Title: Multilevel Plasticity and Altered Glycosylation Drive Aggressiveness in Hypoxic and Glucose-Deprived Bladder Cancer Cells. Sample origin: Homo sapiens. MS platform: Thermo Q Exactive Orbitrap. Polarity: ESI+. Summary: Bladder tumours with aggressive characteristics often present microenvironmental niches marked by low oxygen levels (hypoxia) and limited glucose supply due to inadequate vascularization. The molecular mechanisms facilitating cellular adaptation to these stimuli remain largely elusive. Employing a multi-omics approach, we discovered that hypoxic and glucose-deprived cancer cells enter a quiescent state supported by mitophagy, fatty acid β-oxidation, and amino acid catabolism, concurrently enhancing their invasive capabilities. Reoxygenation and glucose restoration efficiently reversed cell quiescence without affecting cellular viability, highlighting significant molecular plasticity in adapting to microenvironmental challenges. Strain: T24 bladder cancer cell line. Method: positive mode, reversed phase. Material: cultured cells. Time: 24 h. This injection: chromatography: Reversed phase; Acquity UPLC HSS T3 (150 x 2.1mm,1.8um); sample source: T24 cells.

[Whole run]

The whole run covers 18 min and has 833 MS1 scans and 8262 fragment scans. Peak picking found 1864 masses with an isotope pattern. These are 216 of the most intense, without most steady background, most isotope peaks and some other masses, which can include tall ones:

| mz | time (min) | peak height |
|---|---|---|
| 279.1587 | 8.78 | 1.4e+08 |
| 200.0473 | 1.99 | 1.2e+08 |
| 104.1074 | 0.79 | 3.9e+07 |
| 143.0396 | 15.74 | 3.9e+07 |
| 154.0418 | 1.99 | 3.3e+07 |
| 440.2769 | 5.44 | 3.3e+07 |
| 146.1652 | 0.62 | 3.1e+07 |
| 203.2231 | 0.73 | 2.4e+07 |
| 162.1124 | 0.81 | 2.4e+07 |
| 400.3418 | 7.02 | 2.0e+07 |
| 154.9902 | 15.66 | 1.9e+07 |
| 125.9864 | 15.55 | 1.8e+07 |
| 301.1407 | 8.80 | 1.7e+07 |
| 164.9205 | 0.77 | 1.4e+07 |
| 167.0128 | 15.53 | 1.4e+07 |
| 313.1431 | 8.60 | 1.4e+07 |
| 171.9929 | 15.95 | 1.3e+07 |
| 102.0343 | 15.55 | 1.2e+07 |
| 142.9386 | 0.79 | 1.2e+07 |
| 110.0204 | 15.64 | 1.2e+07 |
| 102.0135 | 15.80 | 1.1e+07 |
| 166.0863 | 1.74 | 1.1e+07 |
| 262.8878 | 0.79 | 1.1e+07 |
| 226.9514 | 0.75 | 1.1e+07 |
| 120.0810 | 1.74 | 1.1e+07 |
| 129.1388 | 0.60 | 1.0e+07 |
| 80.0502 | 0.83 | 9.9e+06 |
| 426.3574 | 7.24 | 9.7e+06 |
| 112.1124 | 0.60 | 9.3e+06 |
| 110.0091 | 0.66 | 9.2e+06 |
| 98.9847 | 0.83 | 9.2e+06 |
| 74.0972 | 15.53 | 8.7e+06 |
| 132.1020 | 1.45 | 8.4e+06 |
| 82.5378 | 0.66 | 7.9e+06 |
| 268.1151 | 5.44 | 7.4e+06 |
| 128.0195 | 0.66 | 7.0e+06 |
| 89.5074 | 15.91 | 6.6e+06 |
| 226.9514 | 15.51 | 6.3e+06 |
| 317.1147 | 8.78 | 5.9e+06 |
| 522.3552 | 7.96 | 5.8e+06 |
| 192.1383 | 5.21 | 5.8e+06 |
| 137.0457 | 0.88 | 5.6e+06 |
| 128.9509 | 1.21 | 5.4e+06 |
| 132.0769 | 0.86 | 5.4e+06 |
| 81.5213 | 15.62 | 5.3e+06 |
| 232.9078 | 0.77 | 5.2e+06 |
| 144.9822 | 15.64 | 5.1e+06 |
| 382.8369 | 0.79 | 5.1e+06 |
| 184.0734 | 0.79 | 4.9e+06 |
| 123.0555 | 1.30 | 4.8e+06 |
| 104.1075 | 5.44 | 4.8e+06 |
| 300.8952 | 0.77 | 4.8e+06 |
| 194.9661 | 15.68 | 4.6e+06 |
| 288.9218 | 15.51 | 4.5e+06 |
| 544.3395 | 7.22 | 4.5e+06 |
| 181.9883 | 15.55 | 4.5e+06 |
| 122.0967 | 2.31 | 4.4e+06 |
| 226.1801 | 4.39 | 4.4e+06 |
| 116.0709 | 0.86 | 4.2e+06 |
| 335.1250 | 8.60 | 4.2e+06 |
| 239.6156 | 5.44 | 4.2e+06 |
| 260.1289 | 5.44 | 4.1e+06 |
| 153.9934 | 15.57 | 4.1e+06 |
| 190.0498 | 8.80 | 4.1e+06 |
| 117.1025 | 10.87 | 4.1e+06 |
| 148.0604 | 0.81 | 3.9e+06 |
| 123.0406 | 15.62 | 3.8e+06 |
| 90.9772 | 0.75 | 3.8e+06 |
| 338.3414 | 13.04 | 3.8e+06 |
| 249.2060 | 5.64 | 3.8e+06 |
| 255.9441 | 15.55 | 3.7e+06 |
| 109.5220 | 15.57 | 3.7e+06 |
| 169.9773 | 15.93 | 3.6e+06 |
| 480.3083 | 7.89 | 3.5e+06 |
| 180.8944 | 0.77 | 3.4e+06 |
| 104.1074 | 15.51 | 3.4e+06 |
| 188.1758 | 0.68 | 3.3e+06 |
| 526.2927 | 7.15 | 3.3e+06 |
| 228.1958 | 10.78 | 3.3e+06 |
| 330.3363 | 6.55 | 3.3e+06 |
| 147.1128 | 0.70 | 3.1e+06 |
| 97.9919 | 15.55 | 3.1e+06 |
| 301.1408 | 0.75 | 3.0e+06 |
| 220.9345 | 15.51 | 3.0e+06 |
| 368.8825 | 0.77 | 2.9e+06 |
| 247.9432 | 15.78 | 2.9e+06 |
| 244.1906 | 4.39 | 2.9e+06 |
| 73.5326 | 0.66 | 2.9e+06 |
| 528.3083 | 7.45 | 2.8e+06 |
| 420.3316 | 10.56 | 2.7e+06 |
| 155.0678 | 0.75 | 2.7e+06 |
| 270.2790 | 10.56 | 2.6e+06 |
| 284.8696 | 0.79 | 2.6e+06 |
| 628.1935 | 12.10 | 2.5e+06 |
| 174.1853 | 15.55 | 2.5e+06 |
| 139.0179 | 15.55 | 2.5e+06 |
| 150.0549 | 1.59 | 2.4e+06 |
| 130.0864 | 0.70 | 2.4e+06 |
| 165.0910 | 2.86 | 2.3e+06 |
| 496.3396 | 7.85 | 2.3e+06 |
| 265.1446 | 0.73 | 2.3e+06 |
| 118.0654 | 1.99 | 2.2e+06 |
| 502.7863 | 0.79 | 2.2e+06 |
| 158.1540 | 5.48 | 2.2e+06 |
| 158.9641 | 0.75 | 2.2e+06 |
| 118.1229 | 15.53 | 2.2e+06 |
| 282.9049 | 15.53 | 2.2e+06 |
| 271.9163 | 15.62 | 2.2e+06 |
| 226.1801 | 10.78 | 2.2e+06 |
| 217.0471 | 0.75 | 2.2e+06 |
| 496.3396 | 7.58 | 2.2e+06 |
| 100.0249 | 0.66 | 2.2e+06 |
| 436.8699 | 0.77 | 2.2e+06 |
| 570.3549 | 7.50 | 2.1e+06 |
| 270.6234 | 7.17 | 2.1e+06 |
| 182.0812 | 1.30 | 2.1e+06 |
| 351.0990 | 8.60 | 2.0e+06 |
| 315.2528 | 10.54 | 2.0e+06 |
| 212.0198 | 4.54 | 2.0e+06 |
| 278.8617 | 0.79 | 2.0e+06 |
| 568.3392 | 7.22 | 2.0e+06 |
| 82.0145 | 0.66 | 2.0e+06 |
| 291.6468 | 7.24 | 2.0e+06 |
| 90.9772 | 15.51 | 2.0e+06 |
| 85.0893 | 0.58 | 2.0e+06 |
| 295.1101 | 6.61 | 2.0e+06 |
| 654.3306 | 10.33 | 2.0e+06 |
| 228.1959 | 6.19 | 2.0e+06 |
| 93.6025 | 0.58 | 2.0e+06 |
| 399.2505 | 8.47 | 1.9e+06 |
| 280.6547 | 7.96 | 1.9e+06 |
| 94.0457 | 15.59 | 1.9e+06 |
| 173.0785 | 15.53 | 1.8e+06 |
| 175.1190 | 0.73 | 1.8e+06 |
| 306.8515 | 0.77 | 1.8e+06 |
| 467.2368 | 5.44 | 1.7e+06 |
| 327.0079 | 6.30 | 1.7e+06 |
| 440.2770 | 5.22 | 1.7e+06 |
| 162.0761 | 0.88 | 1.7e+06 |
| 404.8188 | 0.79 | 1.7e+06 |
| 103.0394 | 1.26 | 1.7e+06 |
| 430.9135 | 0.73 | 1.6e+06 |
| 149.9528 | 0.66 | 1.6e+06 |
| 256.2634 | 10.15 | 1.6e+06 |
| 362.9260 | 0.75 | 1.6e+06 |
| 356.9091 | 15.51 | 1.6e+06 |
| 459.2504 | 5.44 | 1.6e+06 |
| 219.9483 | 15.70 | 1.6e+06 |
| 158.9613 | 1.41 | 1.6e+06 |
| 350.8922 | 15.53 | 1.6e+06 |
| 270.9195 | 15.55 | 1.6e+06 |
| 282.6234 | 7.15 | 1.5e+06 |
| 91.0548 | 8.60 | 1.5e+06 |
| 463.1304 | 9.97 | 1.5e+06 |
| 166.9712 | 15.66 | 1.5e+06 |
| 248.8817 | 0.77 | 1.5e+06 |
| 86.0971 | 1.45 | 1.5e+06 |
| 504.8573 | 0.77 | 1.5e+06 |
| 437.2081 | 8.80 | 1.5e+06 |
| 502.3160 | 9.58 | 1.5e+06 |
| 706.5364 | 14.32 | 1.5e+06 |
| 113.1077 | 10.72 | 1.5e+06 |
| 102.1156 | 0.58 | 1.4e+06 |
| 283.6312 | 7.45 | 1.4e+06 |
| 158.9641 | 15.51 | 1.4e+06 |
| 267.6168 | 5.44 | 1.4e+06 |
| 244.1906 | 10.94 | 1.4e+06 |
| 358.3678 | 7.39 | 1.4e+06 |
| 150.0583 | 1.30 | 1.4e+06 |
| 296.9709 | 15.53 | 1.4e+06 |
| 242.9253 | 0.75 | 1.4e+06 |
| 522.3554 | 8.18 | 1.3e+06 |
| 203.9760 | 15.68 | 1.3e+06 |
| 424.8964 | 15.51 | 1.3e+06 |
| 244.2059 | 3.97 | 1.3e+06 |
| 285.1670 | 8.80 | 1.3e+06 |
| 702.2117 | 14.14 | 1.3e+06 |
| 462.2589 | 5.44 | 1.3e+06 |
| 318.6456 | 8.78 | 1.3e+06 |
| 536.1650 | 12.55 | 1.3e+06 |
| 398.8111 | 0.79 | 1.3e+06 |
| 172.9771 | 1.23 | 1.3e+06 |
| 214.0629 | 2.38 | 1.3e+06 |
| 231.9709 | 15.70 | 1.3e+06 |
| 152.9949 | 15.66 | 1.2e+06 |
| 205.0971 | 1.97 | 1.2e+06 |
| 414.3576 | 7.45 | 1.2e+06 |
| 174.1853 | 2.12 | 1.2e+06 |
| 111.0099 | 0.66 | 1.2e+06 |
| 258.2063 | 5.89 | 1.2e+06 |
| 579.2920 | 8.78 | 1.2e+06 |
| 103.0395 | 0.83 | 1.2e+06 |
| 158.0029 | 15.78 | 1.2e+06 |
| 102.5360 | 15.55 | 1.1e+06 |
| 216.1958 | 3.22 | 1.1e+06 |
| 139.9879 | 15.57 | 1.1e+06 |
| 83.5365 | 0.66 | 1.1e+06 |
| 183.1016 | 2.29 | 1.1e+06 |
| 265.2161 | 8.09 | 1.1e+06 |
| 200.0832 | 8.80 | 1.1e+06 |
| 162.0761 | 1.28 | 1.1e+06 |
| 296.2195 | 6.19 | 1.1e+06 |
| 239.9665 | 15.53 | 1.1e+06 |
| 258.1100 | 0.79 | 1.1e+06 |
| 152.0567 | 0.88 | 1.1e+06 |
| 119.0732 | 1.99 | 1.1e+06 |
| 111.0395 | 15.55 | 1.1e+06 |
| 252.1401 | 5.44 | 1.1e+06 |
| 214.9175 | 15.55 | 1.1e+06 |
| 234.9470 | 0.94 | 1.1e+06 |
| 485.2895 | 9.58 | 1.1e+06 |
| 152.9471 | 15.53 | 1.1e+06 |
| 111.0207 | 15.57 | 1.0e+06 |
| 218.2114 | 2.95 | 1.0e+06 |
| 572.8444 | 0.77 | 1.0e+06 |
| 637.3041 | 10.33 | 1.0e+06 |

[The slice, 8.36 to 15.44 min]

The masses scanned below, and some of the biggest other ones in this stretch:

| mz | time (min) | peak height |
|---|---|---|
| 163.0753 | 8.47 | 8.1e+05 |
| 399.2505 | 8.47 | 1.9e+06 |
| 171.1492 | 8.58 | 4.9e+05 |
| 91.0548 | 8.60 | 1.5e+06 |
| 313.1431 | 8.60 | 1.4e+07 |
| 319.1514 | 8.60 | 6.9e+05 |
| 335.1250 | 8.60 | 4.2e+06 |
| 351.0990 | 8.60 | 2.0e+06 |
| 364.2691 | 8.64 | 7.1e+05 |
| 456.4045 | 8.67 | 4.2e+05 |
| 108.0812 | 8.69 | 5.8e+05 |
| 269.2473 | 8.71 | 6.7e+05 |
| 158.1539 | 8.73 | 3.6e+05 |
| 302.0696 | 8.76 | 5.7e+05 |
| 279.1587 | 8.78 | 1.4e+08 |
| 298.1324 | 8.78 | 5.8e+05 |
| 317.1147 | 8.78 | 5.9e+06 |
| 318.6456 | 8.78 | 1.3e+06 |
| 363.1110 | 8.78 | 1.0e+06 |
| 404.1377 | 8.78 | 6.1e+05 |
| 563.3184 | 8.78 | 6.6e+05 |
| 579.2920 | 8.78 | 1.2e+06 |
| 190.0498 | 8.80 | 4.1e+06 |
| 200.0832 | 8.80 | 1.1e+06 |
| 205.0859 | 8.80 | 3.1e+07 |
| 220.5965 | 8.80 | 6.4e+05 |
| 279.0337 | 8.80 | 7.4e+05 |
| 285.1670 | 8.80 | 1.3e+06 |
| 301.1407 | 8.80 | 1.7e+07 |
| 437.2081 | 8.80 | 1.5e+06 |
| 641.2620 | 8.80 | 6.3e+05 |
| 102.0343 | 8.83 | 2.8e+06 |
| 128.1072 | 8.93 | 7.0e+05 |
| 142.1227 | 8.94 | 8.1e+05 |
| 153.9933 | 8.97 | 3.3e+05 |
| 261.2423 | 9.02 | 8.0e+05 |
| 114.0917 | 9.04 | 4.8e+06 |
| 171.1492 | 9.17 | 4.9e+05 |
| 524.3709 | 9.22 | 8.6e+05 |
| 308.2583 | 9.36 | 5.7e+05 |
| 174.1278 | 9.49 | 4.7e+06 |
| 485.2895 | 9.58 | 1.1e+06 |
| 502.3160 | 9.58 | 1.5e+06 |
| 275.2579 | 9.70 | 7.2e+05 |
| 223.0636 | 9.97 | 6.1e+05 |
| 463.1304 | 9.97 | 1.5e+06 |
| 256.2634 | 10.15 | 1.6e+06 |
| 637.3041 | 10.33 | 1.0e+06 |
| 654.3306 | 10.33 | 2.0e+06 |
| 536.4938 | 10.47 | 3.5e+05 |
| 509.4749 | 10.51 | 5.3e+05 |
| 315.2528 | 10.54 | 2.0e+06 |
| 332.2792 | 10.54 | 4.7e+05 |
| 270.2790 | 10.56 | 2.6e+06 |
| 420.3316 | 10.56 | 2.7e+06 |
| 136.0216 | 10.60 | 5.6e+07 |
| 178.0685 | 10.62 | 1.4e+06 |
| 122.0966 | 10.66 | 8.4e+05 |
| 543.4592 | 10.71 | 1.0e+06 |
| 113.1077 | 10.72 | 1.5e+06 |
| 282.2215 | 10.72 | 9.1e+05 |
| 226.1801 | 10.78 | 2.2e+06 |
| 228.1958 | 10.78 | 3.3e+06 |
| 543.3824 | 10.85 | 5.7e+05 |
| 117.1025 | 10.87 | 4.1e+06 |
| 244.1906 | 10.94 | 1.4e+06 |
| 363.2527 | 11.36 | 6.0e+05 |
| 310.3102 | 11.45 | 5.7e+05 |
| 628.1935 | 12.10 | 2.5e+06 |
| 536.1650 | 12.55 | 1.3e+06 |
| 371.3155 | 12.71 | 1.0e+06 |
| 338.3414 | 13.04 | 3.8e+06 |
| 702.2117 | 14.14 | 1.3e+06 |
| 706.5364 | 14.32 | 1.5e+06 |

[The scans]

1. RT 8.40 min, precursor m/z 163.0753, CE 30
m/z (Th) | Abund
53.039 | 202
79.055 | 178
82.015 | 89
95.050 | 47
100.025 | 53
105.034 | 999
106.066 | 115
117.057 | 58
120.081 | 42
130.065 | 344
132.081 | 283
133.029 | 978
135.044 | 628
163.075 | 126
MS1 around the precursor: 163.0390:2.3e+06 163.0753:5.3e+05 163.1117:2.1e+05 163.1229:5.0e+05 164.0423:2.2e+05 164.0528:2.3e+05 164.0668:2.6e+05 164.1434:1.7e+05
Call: Ion formula C10H11O2+; adduct and structure open.
Fragment ions: 163.075 C10H11O2+ (precursor); 135.044 C8H7O2+ (C2H4 lost); 133.029 C8H5O2+ (C2H6 lost); 105.034 C7H5O+ (C3H6O lost); 95.050 C6H7O+ (C4H4O lost); 79.055 C6H7+ (C4H4O2 lost); 53.039 C4H5+

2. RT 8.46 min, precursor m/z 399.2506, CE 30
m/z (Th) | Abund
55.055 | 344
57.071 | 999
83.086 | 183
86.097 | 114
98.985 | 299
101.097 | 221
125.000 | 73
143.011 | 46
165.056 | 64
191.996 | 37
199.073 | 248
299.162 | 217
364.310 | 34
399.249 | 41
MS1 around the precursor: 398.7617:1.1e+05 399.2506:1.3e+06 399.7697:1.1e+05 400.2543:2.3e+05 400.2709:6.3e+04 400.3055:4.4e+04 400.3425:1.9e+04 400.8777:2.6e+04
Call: Level 2: Tri(butoxyethyl)phosphate | C18H39O7P | [M+H]+ | CCCCOCCOP(=O)(OCCOCCCC)OCCOCCCC.
Fragment ions: 399.249 C18H40O7P+ (precursor); 199.073 C6H16O5P+; 143.011 C2H8O5P+; 125.000 C2H6O4P+; 101.097 C6H13O+; 98.985 H4O4P+; 83.086 C6H11+; 57.071 C4H9+; 55.055 C4H7+

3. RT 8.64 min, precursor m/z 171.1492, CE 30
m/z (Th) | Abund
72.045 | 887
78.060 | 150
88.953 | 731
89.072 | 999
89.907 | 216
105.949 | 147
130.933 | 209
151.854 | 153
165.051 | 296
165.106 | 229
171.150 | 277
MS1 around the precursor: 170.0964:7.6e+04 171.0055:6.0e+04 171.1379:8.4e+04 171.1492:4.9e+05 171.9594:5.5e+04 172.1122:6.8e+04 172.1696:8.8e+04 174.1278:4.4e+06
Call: Tentative composition C9H19N2O+.

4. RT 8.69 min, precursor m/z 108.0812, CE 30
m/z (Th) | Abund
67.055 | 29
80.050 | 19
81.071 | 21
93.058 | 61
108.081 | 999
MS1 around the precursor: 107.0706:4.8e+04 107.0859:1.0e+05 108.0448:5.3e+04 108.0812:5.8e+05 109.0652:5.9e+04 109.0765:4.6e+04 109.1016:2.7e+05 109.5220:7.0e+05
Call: Ion formula C7H10N+; adduct and structure open.
Fragment ions: 108.081 C7H10N+ (precursor); 93.058 C6H7N+•; 81.071 C6H9+ (HCN lost); 80.050 C5H6N+ (C2H4 lost); 67.055 C5H7+ (C2H3N lost)

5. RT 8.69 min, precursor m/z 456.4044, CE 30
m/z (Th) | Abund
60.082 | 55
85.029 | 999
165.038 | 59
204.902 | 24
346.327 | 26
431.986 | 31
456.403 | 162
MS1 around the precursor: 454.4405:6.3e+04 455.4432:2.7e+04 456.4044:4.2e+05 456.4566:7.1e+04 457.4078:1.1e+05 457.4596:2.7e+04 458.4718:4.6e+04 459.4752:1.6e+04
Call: Tentative composition C27H54NO4+.
Fragment ions: 456.403 C27H54NO4+ (precursor); 85.029 C4H5O2+; 60.082 C3H10N+

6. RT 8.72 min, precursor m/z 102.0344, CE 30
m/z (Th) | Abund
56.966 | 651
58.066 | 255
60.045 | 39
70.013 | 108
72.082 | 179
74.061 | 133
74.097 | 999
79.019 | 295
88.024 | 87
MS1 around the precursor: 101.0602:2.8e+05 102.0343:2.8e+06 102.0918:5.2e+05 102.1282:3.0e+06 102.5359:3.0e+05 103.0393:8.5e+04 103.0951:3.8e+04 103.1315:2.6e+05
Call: Unknown. The spectrum may be mixed.

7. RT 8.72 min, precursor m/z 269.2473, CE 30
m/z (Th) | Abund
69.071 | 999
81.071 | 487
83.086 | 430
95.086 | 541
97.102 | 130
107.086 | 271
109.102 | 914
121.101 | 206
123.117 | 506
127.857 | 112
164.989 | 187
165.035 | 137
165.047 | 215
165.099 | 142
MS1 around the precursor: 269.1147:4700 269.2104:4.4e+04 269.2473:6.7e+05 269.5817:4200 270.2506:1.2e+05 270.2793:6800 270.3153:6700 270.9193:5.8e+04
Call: Ion formula C17H33O2+; adduct and structure open.
Fragment ions: 123.117 C9H15+; 121.101 C9H13+; 109.102 C8H13+; 107.086 C8H11+; 97.102 C7H13+; 95.086 C7H11+; 83.086 C6H11+; 81.071 C6H9+; 69.071 C5H9+

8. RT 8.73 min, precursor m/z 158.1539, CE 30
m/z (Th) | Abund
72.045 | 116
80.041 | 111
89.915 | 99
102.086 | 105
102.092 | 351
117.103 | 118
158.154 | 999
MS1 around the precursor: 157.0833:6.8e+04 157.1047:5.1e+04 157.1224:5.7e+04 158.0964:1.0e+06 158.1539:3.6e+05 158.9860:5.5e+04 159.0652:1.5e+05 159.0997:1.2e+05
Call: Ion formula C9H20NO+; adduct and structure open.
Fragment ions: 158.154 C9H20NO+ (precursor); 102.092 C5H12NO+ (C4H8 lost); 72.045 C3H6NO+ (C6H14 lost)

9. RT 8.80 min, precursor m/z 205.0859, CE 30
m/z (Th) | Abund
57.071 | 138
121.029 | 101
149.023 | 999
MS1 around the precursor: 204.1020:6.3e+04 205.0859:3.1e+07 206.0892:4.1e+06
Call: Likely Monobutyl phthalate, CCCCOC(=O)c1ccccc1C(=O)O or a close isomer (C12H14O4, [M+H-H2O]+). Likely class: Benzene and substituted derivatives.
Fragment ions: 149.023 C8H5O3+ (C4H8 lost); 121.029 C7H5O2+ (C5H8O lost); 57.071 C4H9+
Chance of each structure for C12H14O4 [M+H-H2O]+: Monobutyl phthalate, CCCCOC(=O)c1ccccc1C(=O)O: 0.48; other: 0.52

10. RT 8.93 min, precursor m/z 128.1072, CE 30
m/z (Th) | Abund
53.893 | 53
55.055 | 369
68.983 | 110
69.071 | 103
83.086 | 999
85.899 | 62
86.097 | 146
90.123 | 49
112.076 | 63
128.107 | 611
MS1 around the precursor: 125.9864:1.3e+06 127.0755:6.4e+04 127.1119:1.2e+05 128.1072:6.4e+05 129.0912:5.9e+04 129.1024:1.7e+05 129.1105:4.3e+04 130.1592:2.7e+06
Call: [M+H]+ of C7H13NO; best candidate, uncertain: N-Cyclohexylformamide, O=CNC1CCCCC1.
Fragment ions: 128.107 C7H14NO+ (precursor); 112.076 C6H10NO+ (CH4 lost); 86.097 C5H12N+ (C2H2O lost); 83.086 C6H11+ (CH3NO lost); 69.071 C5H9+ (C2H5NO lost); 55.055 C4H7+ (C3H7NO lost)
Chance of each structure for C7H13NO [M+H]+: N-Cyclohexylformamide, O=CNC1CCCCC1: 0.54; Cyclohexanecarboxamide, NC(=O)C1CCCCC1: 0.04; other: 0.42

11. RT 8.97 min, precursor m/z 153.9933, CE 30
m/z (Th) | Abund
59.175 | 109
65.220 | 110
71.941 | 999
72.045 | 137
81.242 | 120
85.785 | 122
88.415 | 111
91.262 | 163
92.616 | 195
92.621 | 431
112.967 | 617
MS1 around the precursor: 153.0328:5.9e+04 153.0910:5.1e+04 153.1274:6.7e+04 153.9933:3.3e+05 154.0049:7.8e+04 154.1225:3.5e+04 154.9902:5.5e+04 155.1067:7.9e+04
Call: Reads as inorganic or metal-containing ion. A better scan would help confirm this.

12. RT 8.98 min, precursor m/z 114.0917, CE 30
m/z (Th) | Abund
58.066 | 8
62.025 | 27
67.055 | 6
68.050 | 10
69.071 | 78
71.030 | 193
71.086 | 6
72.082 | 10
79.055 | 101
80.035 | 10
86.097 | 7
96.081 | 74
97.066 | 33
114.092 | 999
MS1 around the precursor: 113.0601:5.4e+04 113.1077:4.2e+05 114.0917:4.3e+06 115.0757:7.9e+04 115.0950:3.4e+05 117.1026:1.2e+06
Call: Ion formula C6H12NO+; adduct and structure open.
Fragment ions: 114.092 C6H12NO+ (precursor); 97.066 C6H9O+ (NH3 lost); 96.081 C6H10N+ (H2O lost); 79.055 C6H7+ (H2O + NH3 lost); 72.082 C4H10N+ (C2H2O lost); 69.071 C5H9+ (CH3NO lost); 68.050 C4H6N+ (C2H6O lost); 58.066 C3H8N+ (C3H4O lost)

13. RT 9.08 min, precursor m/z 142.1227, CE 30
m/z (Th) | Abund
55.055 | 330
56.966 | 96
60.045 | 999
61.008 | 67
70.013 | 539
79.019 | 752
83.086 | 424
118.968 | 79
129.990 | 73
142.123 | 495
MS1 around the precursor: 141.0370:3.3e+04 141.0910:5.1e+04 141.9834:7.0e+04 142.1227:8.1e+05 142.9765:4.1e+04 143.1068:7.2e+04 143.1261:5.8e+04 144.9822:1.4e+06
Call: [M+H]+ of C8H15NO; best candidate, uncertain: N-Cyclohexylacetamide, CC(=O)NC1CCCCC1.
Fragment ions: 142.123 C8H16NO+ (precursor); 83.086 C6H11+ (C2H5NO lost); 60.045 C2H6NO+ (C6H10 lost); 55.055 C4H7+ (C4H9NO lost)
Chance of each structure for C8H15NO [M+H]+: N-Cyclohexylacetamide, CC(=O)NC1CCCCC1: 0.62; other: 0.38

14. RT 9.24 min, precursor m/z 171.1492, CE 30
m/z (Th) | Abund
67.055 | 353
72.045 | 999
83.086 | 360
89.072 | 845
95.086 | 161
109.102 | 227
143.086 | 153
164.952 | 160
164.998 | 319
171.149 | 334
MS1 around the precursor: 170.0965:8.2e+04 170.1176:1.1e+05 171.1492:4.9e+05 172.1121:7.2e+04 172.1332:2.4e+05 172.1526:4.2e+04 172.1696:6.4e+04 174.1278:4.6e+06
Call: [M+H]+ of C9H18N2O; a weak lead is 3-Cyclohexyl-1,1-dimethylurea, CN(C)C(=O)NC1CCCCC1 or something close to it.
Fragment ions: 171.149 C9H19N2O+ (precursor); 109.102 C8H13+ (CH6N2O lost); 95.086 C7H11+ (C2H8N2O lost); 89.072 C3H9N2O+ (C6H10 lost); 83.086 C6H11+ (C3H8N2O lost); 72.045 C3H6NO+ (C6H13N lost); 67.055 C5H7+
Chance of each structure for C9H18N2O [M+H]+: 3-Cyclohexyl-1,1-dimethylurea, CN(C)C(=O)NC1CCCCC1: 0.31; other: 0.69

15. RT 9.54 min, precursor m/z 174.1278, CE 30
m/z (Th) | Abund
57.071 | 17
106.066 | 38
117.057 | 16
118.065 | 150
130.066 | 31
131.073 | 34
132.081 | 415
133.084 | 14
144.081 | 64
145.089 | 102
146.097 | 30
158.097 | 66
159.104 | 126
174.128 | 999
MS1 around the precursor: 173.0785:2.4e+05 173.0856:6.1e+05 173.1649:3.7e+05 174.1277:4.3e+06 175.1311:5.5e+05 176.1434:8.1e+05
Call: [M+H]+ of C12H15N, probably 2,2,4-Trimethyl-1,2-dihydroquinoline, CC1=CC(C)(C)Nc2ccccc21. Likely class: Quinolines and derivatives.
Fragment ions: 174.128 C12H16N+ (precursor); 159.104 C11H13N+•; 158.097 C11H12N+ (CH4 lost); 146.097 C10H12N+ (C2H4 lost); 145.089 C10H11N+•; 144.081 C10H10N+ (C2H6 lost); 132.081 C9H10N+ (C3H6 lost); 130.066 C9H8N+ (C3H8 lost); 118.065 C8H8N+ (C4H8 lost); 106.066 C7H8N+ (C5H8 lost); 57.071 C4H9+
Chance of each structure for C12H15N [M+H]+: 2,2,4-Trimethyl-1,2-dihydroquinoline, CC1=CC(C)(C)Nc2ccccc21: 0.88; other: 0.12

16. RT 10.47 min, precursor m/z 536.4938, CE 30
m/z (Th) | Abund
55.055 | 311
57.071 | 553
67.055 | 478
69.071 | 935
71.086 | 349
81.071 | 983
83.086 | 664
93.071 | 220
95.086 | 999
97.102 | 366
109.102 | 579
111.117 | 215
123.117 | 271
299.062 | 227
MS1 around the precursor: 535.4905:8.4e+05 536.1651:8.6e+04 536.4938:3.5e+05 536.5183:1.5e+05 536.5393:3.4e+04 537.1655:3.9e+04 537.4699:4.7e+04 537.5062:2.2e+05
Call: By mass alone: 123.117 C9H15+, 111.117 C8H15+, 109.102 C8H13+, 97.102 C7H13+, 95.086 C7H11+, 93.071 C7H9+, 83.086 C6H11+, 81.071 C6H9+, 71.086 C5H11+, 69.071 C5H9+, 67.055 C5H7+, 57.071 C4H9+, 55.055 C4H7+.

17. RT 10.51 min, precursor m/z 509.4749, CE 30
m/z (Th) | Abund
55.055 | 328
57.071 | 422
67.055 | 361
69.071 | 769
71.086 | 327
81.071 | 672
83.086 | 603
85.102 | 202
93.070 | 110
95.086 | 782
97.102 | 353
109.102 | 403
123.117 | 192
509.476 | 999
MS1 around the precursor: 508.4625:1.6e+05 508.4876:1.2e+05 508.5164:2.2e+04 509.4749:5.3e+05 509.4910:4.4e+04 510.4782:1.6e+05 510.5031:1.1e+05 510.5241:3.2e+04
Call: By mass alone: 123.117 C9H15+, 109.102 C8H13+, 97.102 C7H13+, 95.086 C7H11+, 93.070 C7H9+, 85.102 C6H13+, 83.086 C6H11+, 81.071 C6H9+, 71.086 C5H11+, 69.071 C5H9+, 57.071 C4H9+, 55.055 C4H7+. Tentative formulas, best first: C33H65OS+, score 0.36.

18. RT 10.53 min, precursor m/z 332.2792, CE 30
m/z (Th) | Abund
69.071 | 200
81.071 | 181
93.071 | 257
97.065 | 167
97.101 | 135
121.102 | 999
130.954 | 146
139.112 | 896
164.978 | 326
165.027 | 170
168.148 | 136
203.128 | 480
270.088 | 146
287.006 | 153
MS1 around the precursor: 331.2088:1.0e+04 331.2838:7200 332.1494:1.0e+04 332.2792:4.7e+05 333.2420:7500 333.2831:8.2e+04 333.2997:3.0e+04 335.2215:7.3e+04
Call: [M+NH4]+ of C18H34O4, probably Dibutyl sebacate, CCCCOC(=O)CCCCCCCCC(=O)OCCCC. Likely class: Fatty Acyls. This ion alone may not settle the call.
Fragment ions: 139.112 C9H15O+; 121.102 C9H13+; 97.101 C7H13+; 97.065 C6H9O+; 93.071 C7H9+; 81.071 C6H9+; 69.071 C5H9+

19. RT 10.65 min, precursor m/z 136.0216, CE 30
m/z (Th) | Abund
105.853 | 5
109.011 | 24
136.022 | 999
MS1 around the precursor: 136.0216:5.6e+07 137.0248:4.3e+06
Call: Tentative composition C7H6NS+. May be an in-source fragment.
Fragment ions: 136.022 C7H6NS+ (precursor); 109.011 C6H5S+ (HCN lost)

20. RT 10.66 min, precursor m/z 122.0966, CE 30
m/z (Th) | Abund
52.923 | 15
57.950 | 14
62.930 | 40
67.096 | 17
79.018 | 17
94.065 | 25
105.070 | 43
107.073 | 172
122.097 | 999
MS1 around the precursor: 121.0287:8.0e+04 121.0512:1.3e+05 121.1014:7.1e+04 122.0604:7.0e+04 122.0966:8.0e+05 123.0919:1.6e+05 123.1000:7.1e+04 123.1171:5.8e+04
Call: Ion C8H12N+, likely [M+H]+ of C8H11N; structure open.
Fragment ions: 122.097 C8H12N+ (precursor); 107.073 C7H9N+•; 105.070 C8H9+ (NH3 lost); 94.065 C6H8N+ (C2H4 lost)
Chance of each structure for C8H11N [M+H]+: 3,5-Xylidine, Cc1cc(C)cc(N)c1: 0.27; 2-methyl-6-methylidenecyclohexa-2,4-dien-1-amine, C=C1C=CC=C(C)C1N: 0.07; 2,5-Xylidine, Cc1ccc(C)c(N)c1: 0.05; other: 0.61

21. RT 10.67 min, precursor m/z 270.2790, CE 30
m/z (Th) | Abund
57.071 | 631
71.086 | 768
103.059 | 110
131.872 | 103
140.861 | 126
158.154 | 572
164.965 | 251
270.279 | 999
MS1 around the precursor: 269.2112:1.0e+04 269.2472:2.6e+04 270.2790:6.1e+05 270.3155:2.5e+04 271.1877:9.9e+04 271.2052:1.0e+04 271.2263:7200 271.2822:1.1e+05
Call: Ion C17H36NO+, likely [M+H]+ of C17H35NO; structure open.
Fragment ions: 270.279 C17H36NO+ (precursor); 158.154 C9H20NO+; 71.086 C5H11+; 57.071 C4H9+
Chance of each structure for C17H35NO [M+H]+: N,N-bis(2-ethylhexyl)formamide, CCCCC(CC)CN(C=O)CC(CC)CCCC: 0.28; N,N-dioctylformamide, CCCCCCCCN(C=O)CCCCCCCC: 0.06; N-octylnonanamide, CCCCCCCCNC(=O)CCCCCCCC: 0.04; other: 0.62

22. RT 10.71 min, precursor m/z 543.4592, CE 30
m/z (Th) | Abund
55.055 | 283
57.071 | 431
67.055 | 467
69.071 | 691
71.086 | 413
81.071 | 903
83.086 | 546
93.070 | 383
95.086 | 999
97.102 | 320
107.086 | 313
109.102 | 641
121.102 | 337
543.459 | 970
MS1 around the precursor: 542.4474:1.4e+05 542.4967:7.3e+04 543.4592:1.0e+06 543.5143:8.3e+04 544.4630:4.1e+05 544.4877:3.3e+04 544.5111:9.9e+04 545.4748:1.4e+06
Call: The ion is best explained as C36H63OS+.
Fragment ions: 543.459 C36H63OS+ (precursor); 121.102 C9H13+; 109.102 C8H13+; 107.086 C8H11+; 97.102 C7H13+; 95.086 C7H11+; 93.070 C7H9+; 83.086 C6H11+; 81.071 C6H9+; 71.086 C5H11+; 69.071 C5H9+; 67.055 C5H7+; 57.071 C4H9+; 55.055 C4H7+

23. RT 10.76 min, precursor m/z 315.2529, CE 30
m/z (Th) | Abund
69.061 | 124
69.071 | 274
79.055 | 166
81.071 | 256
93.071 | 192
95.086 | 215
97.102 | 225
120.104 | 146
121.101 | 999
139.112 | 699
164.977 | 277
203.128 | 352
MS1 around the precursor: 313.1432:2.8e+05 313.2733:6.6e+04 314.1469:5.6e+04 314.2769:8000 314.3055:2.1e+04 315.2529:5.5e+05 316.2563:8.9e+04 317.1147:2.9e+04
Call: This mass peaks at the same time as that of scan 18, and the two masses fit one molecule, C18H34O4, as [M+NH4]+ there and [M+H]+ here. That would make the ion C18H35O4+.
Fragment ions: 203.128 C10H19O4+; 139.112 C9H15O+; 121.101 C9H13+; 97.102 C7H13+; 95.086 C7H11+; 93.071 C7H9+; 81.071 C6H9+; 79.055 C6H7+; 69.071 C5H9+
Chance of each structure for C18H34O4 [M+H]+: Dibutyl sebacate, CCCCOC(=O)CCCCCCCCC(=O)OCCCC: 0.26; 10-octoxy-10-oxodecanoic acid, CCCCCCCCOC(=O)CCCCCCCCC(=O)O: 0.05; bis(2-methylpropyl) decanedioate, CC(C)COC(=O)CCCCCCCCC(=O)OCC(C)C: 0.04; other: 0.65

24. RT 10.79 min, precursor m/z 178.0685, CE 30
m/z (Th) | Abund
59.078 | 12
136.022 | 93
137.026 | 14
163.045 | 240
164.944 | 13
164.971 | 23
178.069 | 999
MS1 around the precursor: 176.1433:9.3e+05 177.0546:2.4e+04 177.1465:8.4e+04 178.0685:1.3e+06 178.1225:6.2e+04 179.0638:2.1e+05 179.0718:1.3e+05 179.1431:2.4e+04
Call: Ion C10H12NS+, likely [M+H]+ of C10H11NS; structure open.
Fragment ions: 178.069 C10H12NS+ (precursor); 163.045 C9H9NS+•; 136.022 C7H6NS+ (C3H6 lost)
Chance of each structure for C10H11NS [M+H]+: 2-propan-2-yl-1,3-benzothiazole, CC(C)c1nc2ccccc2s1: 0.07; 2-propan-2-ylthieno[2,3-b]pyridine, CC(C)c1cc2cccnc2s1: 0.04; other: 0.89

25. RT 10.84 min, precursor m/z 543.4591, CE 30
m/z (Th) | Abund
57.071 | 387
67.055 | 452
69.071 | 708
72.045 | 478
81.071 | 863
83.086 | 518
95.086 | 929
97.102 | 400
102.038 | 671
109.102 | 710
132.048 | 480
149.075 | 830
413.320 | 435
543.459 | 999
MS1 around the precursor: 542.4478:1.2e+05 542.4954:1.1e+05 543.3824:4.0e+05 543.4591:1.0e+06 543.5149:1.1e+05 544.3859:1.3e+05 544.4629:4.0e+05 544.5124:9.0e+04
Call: By mass alone: 109.102 C8H13+, 97.102 C7H13+, 95.086 C7H11+, 83.086 C6H11+, 81.071 C6H9+, 72.045 C3H6NO+, 69.071 C5H9+, 67.055 C5H7+, 57.071 C4H9+.

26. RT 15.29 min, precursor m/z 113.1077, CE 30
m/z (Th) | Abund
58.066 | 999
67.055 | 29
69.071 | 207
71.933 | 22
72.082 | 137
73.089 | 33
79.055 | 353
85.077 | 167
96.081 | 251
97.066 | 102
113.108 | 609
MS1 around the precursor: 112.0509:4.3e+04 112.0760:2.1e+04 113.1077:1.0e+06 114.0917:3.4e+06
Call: Ion C6H13N2+, likely [M+H]+ of C6H12N2; structure open.
Fragment ions: 113.108 C6H13N2+ (precursor); 96.081 C6H10N+ (NH3 lost); 85.077 C4H9N2+ (C2H4 lost); 72.082 C4H10N+ (C2H3N lost); 69.071 C5H9+ (CH4N2 lost); 58.066 C3H8N+ (C3H5N lost)

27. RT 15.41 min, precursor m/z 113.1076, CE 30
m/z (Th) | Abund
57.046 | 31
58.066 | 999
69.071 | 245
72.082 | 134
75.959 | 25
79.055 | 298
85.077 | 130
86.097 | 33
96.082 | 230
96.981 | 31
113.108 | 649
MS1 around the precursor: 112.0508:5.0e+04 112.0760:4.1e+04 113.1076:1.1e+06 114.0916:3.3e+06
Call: Ion C6H13N2+, likely [M+H]+ of C6H12N2; structure open.
Fragment ions: 113.108 C6H13N2+ (precursor); 96.082 C6H10N+ (NH3 lost); 85.077 C4H9N2+ (C2H4 lost); 72.082 C4H10N+ (C2H3N lost); 69.071 C5H9+ (CH4N2 lost); 58.066 C3H8N+ (C3H5N lost)

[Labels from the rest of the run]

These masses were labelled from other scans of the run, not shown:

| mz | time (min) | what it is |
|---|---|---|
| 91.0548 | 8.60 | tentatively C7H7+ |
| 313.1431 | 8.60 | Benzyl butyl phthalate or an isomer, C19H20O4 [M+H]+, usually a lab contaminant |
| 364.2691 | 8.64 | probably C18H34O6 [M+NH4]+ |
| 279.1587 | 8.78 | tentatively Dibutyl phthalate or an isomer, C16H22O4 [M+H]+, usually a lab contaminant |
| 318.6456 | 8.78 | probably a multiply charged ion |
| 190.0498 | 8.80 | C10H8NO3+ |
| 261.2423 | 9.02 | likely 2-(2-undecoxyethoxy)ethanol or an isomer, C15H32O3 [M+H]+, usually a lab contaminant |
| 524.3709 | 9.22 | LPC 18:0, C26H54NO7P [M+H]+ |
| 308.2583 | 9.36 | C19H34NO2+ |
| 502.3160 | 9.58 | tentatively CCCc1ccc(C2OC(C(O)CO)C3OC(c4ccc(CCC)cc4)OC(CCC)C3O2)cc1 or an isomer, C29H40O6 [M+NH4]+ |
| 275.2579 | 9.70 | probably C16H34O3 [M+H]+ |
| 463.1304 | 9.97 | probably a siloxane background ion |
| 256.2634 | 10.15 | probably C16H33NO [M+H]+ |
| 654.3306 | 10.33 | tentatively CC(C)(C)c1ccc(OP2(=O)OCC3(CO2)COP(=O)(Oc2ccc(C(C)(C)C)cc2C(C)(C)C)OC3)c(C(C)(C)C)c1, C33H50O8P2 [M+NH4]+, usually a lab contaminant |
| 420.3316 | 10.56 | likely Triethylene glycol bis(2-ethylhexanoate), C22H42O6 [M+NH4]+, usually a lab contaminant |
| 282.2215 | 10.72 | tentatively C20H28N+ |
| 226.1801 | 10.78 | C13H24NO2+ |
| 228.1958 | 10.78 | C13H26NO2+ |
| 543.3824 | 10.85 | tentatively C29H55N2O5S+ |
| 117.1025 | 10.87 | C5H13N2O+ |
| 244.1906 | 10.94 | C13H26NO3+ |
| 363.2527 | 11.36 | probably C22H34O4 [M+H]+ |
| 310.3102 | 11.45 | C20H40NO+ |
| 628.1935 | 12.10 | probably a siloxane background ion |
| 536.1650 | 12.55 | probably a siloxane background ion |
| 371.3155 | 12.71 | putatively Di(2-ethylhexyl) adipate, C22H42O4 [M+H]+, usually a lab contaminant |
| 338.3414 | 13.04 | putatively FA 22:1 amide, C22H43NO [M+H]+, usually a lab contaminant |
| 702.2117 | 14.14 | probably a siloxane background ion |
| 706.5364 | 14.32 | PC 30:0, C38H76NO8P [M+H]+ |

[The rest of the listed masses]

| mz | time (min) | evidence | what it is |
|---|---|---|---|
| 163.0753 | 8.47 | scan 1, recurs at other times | C10H11O2+ (perhaps background, or a peak's tail) |
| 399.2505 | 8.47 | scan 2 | putatively Tri(butoxyethyl)phosphate, C18H39O7P [M+H]+, usually a lab contaminant |
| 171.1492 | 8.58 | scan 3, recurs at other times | tentatively C9H19N2O+ (perhaps background, or a peak's tail) |
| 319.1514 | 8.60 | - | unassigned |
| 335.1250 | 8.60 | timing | probably [M+Na]+ of the molecule that gives 313.1431 (Benzyl butyl phthalate or an isomer), usually a lab contaminant |
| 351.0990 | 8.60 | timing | probably [M+K]+ of the molecule that gives 313.1431 (Benzyl butyl phthalate or an isomer), usually a lab contaminant |
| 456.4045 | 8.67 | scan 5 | tentatively C27H54NO4+ |
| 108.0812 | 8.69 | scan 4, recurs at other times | C7H10N+ (perhaps background, or a peak's tail) |
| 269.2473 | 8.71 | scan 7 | C17H33O2+ |
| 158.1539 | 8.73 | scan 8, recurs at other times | C9H20NO+ (perhaps background, or a peak's tail) |
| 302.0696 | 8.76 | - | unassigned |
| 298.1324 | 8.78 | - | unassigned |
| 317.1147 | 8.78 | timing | probably [M+K]+ of the molecule that gives 279.1587 (tentatively Dibutyl phthalate or an isomer), usually a lab contaminant |
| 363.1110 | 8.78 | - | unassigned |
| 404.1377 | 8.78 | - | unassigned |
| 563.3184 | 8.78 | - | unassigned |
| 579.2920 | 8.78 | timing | probably [2M+Na]+ of the molecule that gives 279.1587 (tentatively Dibutyl phthalate or an isomer), usually a lab contaminant |
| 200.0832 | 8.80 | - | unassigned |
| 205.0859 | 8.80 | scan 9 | likely Monobutyl phthalate or an isomer, C12H14O4 [M+H-H2O]+, usually a lab contaminant |
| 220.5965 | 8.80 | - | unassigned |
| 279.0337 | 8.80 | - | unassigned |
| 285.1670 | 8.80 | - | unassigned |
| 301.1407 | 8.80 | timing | probably [M+Na]+ of the molecule that gives 279.1587 (tentatively Dibutyl phthalate or an isomer), usually a lab contaminant |
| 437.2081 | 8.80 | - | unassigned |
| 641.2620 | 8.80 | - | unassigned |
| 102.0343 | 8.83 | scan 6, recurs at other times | unassigned (perhaps background, or a peak's tail) |
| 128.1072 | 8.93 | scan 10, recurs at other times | tentatively N-Cyclohexylformamide, C7H13NO [M+H]+ (perhaps background, or a peak's tail) |
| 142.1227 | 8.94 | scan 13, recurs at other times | tentatively N-Cyclohexylacetamide, C8H15NO [M+H]+, usually a lab contaminant (perhaps background, or a peak's tail) |
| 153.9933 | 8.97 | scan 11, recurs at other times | probably an inorganic or metal-containing ion (perhaps background, or a peak's tail) |
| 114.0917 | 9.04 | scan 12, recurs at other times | C6H12NO+ (perhaps background, or a peak's tail) |
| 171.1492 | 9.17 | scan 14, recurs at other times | tentatively 3-Cyclohexyl-1,1-dimethylurea or an isomer, C9H18N2O [M+H]+ (perhaps background, or a peak's tail) |
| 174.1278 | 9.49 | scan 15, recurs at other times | likely 2,2,4-Trimethyl-1,2-dihydroquinoline, C12H15N [M+H]+, usually a lab contaminant (perhaps background, or a peak's tail) |
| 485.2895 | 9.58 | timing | probably [M+H]+ of the molecule that gives 502.3160 (C29H40O6) |
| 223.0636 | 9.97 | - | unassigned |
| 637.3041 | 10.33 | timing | probably [M+H]+ of the molecule that gives 654.3306 (C33H50O8P2), usually a lab contaminant |
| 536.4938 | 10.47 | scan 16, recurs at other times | unassigned (perhaps background, or a peak's tail) |
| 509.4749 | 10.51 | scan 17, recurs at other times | unassigned (perhaps background, or a peak's tail) |
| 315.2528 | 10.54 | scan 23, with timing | probably [M+H]+ of the molecule that gives 332.2792 (likely Dibutyl sebacate), usually a lab contaminant |
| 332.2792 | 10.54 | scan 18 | likely Dibutyl sebacate, C18H34O4 [M+NH4]+, usually a lab contaminant |
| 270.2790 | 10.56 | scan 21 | probably C17H35NO [M+H]+ |
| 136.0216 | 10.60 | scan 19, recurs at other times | tentatively C7H6NS+ (perhaps background, or a peak's tail) |
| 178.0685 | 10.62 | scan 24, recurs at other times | probably C10H11NS [M+H]+ (perhaps background, or a peak's tail) |
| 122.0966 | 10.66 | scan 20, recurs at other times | probably C8H11N [M+H]+ (perhaps background, or a peak's tail) |
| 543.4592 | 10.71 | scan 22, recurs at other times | C36H63OS+ (perhaps background, or a peak's tail) |
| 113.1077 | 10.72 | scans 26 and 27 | probably C6H12N2 [M+H]+ |

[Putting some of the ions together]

- At 8.60 min, 3 masses probably come from one molecule, Benzyl butyl phthalate or an isomer (C19H20O4), usually a lab contaminant: 313.1431 [M+H]+, 335.1250 [M+Na]+ and 351.0990 [M+K]+.
- At 8.78 min, 4 masses probably come from one molecule, tentatively Dibutyl phthalate or an isomer (C16H22O4), usually a lab contaminant: 279.1587 [M+H]+, 301.1407 [M+Na]+, 317.1147 [M+K]+ and 579.2920 [2M+Na]+.
- At 9.58 min, 2 masses probably come from one molecule, tentatively CCCc1ccc(C2OC(C(O)CO)C3OC(c4ccc(CCC)cc4)OC(CCC)C3O2)cc1 or an isomer (C29H40O6): 502.3160 [M+NH4]+ and 485.2895 [M+H]+.
- At 10.33 min, 2 masses probably come from one molecule, tentatively CC(C)(C)c1ccc(OP2(=O)OCC3(CO2)COP(=O)(Oc2ccc(C(C)(C)C)cc2C(C)(C)C)OC3)c(C(C)(C)C)c1 (C33H50O8P2), usually a lab contaminant: 654.3306 [M+NH4]+ and 637.3041 [M+H]+.
- At 10.54 min, 2 masses probably come from one molecule, likely Dibutyl sebacate (C18H34O4), usually a lab contaminant: 332.2792 [M+NH4]+ and 315.2528 [M+H]+.